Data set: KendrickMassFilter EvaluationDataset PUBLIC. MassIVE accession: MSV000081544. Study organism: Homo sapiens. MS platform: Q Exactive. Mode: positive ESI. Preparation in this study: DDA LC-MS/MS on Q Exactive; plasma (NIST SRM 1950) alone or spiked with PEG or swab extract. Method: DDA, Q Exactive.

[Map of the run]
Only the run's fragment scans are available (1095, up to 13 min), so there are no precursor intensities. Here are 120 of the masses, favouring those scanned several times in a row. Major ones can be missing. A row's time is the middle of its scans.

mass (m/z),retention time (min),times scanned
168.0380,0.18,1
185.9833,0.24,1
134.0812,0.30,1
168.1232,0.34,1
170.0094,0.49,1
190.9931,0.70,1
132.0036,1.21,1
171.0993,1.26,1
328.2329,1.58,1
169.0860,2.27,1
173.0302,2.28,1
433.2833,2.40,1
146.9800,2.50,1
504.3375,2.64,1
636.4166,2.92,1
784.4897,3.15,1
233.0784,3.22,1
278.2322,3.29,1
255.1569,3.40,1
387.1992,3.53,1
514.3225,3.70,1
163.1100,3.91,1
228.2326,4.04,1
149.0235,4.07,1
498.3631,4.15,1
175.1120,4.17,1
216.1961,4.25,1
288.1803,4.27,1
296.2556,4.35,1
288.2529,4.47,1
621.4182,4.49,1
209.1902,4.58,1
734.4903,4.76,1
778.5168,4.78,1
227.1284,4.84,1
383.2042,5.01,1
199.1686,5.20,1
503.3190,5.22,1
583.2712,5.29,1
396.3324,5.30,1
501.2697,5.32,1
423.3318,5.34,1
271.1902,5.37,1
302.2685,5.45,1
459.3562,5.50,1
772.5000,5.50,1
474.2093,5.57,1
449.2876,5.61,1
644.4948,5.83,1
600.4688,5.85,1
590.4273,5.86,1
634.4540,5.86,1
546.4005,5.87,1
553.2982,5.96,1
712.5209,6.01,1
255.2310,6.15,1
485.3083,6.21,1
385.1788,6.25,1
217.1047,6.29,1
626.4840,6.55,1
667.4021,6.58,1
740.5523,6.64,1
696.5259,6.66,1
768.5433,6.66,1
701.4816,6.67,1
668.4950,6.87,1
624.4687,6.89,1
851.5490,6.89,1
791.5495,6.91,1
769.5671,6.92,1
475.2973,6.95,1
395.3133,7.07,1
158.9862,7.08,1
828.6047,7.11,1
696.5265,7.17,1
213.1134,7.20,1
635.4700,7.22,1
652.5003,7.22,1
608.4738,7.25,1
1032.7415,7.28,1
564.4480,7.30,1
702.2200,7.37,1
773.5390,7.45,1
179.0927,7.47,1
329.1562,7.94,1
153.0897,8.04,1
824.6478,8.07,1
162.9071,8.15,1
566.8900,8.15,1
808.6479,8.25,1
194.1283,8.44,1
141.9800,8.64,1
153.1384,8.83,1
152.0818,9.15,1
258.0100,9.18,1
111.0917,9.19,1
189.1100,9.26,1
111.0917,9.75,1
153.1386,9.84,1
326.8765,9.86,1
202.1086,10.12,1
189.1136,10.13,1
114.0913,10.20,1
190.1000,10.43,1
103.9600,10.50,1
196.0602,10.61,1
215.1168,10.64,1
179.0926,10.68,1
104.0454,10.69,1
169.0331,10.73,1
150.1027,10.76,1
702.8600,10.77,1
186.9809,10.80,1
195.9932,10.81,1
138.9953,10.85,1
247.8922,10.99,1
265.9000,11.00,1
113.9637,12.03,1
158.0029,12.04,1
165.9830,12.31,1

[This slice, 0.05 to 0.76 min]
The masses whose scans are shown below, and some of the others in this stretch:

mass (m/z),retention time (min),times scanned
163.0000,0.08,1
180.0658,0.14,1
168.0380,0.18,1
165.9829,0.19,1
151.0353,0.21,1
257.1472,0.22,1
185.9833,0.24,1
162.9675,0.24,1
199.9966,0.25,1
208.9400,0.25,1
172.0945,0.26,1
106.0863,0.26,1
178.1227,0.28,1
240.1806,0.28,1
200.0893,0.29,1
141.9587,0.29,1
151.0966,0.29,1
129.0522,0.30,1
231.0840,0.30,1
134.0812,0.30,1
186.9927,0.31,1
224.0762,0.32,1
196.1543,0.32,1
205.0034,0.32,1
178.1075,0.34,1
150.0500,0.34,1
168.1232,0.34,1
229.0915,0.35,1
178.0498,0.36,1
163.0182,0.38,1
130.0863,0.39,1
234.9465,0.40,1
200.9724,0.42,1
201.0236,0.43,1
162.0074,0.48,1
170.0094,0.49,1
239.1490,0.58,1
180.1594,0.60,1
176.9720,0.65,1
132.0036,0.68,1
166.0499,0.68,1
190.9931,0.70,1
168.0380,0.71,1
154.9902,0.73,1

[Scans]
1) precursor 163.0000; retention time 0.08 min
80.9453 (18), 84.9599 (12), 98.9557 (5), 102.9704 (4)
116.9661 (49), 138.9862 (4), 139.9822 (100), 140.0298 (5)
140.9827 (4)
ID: Likely inorganic or metal-containing ion. Confidence 0.80.

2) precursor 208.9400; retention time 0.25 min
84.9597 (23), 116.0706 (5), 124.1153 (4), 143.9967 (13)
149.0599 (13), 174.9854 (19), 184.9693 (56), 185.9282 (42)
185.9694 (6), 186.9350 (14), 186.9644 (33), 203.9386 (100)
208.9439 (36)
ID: Likely inorganic or metal-containing ion. Confidence 0.80.

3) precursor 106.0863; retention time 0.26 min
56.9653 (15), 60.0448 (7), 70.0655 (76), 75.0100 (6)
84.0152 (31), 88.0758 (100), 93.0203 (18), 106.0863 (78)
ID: Ion formula C4H12NO2+; adduct and structure open. Possibly formed in the source. Confidence 0.97.

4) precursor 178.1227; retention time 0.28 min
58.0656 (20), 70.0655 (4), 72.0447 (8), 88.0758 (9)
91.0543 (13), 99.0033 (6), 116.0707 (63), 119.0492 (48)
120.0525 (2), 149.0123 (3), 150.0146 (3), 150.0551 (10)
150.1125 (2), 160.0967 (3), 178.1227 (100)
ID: Neutral losses: C3H9N to 119.0492. Ion C11H16NO+, likely [M]+ of C11H16NO; structure open. Confidence 0.71.
Chance of each structure for C11H16NO [M]+: (2-formylphenyl)methyl-trimethylazanium, C[N+](C)(C)Cc1ccccc1C=O: 35%; trimethyl(phenacyl)azanium, C[N+](C)(C)CC(=O)c1ccccc1: 8%; not listed: 57%

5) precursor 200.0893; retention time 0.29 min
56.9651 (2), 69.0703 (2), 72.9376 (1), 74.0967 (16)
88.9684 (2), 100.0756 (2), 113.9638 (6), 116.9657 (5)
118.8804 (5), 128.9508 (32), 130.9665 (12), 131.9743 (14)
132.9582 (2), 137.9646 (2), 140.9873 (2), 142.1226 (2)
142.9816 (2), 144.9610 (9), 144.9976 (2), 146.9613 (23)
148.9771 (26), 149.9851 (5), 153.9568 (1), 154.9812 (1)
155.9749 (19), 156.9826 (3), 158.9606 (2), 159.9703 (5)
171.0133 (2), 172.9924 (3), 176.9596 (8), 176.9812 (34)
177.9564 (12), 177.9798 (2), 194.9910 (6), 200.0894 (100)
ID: Ion formula C7H15NNaO4+; adduct and structure open. This ion alone may not settle the call. Some main peaks are unassigned, so the spectrum may be mixed.

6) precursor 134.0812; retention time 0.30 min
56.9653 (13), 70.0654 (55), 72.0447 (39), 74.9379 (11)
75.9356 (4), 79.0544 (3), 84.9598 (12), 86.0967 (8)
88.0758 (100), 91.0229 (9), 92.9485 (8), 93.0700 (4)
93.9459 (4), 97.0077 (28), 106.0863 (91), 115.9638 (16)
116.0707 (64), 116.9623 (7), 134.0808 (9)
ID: N,N-Bis(2-hydroxyethyl)formamide, O=CN(CCO)CCO or a close isomer (C5H11NO3, [M+H]+). Confidence 0.94. Likely class: Carboxylic acids and derivatives.
Chance of each structure for C5H11NO3 [M+H]+: N,N-Bis(2-hydroxyethyl)formamide, O=CN(CCO)CCO: 29%; not listed: 71%

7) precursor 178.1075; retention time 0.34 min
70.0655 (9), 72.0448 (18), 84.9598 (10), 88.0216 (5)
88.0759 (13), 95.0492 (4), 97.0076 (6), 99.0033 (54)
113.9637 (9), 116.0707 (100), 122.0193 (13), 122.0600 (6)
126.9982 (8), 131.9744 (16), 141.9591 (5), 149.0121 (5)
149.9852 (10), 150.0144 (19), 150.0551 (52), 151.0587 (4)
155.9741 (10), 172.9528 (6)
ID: Ion C7H16NO4+, likely [M+H]+ of C7H15NO4; structure open. Some main peaks are unassigned, so the spectrum may be mixed.

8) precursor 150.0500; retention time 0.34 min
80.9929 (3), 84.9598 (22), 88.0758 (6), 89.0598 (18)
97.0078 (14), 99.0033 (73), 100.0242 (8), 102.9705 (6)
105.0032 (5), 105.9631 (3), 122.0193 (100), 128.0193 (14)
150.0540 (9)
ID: Neutral losses: C2H4 to 122.0193.

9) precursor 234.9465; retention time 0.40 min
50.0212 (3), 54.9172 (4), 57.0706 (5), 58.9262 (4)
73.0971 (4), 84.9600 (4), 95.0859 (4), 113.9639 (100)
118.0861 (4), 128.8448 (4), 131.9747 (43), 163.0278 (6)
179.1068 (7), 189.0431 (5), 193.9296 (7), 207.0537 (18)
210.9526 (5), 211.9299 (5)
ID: Likely inorganic or metal-containing ion. Confidence 0.80.

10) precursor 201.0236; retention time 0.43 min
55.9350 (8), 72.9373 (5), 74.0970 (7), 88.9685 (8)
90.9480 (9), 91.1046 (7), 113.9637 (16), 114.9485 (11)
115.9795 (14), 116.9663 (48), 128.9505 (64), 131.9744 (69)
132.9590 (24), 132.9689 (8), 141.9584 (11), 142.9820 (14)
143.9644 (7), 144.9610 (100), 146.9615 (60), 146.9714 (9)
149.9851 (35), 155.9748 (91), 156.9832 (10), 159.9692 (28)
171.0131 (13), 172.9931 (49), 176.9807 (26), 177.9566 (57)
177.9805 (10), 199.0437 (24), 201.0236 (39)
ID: Likely inorganic or metal-containing ion. Confidence 0.80.

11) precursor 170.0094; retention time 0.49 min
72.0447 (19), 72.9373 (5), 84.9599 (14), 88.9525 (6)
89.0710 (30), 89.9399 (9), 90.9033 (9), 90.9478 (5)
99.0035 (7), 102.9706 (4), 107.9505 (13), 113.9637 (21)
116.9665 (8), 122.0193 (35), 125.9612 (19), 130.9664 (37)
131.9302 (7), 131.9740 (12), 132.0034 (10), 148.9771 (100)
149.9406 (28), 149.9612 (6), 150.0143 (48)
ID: Likely inorganic or metal-containing ion. Confidence 0.65.

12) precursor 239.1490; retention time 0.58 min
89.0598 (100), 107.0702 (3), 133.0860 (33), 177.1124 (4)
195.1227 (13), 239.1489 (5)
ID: Likely pentaethylene glycol, OCCOCCOCCOCCOCCO (C10H22O6, [M+H]+). Confidence 0.90. Likely class: Organooxygen compounds.
Chance of each structure for C10H22O6 [M+H]+: pentaethylene glycol, OCCOCCOCCOCCOCCO: 90%; not listed: 10%

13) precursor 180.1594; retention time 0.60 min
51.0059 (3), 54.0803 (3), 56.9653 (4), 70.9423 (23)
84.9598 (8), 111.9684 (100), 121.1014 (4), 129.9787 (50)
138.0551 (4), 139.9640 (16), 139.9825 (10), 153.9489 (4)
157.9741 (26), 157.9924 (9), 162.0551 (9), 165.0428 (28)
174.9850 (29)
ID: Likely inorganic or metal-containing ion. Confidence 0.80.

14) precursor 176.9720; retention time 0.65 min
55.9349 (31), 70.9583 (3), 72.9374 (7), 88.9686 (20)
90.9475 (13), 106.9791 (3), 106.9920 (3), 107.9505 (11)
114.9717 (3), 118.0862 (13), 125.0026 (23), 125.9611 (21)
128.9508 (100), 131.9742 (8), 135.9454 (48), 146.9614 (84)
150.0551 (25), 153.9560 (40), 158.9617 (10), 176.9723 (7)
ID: Likely inorganic or metal-containing ion. Confidence 0.80.

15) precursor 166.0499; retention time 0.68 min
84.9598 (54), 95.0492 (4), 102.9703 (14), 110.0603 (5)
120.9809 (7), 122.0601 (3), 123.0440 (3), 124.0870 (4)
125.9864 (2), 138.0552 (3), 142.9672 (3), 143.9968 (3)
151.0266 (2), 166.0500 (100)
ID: Likely calcium adduct ion: CaC2H12N3O3+. Confidence 0.59.

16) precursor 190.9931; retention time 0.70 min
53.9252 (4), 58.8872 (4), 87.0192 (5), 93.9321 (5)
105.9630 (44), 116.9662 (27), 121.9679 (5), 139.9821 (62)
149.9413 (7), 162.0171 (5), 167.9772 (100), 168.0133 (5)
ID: Likely inorganic or metal-containing ion. Confidence 0.80.

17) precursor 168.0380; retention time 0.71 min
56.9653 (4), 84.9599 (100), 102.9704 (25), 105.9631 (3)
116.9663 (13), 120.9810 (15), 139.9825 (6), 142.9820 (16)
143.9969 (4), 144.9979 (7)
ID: Likely inorganic or metal-containing ion. Confidence 0.80.

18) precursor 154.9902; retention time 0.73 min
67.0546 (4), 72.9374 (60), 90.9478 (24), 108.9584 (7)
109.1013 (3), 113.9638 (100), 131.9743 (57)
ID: Likely inorganic or metal-containing ion. Confidence 0.80.

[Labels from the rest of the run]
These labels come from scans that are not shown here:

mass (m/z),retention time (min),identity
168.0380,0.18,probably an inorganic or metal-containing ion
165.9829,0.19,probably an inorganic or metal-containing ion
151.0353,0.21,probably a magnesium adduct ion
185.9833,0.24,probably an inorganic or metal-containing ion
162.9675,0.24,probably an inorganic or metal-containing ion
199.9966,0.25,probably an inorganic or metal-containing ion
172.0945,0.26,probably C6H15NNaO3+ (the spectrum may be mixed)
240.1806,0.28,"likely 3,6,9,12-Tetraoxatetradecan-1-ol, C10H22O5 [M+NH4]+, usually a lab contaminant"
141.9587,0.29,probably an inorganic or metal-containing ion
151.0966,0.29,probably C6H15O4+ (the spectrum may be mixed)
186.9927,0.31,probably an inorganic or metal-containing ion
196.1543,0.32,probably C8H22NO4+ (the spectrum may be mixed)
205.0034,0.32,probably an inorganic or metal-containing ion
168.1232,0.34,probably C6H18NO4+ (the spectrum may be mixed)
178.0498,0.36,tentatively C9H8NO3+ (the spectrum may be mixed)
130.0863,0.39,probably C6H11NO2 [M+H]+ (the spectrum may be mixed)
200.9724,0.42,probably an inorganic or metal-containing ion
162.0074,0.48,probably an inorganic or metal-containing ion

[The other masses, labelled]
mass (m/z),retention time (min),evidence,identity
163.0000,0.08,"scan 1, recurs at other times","probably an inorganic or metal-containing ion (perhaps background, or a peak's tail)"
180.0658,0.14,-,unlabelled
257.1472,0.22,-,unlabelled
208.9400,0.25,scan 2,probably an inorganic or metal-containing ion
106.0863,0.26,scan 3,probably C4H12NO2+
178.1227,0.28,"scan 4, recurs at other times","probably C11H16NO [M]+ (perhaps background, or a peak's tail)"
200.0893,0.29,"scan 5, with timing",probably [M+Na]+ of the molecule that gives 178.1075 (C7H15NO4)
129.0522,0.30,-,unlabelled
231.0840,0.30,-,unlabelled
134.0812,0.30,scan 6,"N,N-Bis(2-hydroxyethyl)formamide or an isomer, C5H11NO3 [M+H]+, usually a lab contaminant"
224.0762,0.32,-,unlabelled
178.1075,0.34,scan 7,probably C7H15NO4 [M+H]+ (the spectrum may be mixed)
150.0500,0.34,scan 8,unlabelled
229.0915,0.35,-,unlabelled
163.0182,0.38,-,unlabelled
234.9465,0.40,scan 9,probably an inorganic or metal-containing ion
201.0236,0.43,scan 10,probably an inorganic or metal-containing ion
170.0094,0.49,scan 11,probably an inorganic or metal-containing ion
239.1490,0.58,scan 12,"likely pentaethylene glycol, C10H22O6 [M+H]+, usually a lab contaminant"
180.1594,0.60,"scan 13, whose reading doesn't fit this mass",unlabelled
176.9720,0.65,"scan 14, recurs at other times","probably an inorganic or metal-containing ion (perhaps background, or a peak's tail)"
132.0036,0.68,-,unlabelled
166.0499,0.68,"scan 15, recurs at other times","probably a calcium adduct ion (perhaps background, or a peak's tail)"
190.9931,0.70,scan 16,probably an inorganic or metal-containing ion
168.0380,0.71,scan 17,probably an inorganic or metal-containing ion
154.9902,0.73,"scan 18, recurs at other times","probably an inorganic or metal-containing ion (perhaps background, or a peak's tail)"

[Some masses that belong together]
- At 0.34 min, 2 masses probably come from one molecule, C7H15NO4: 178.1075 [M+H]+ and 200.0893 [M+Na]+.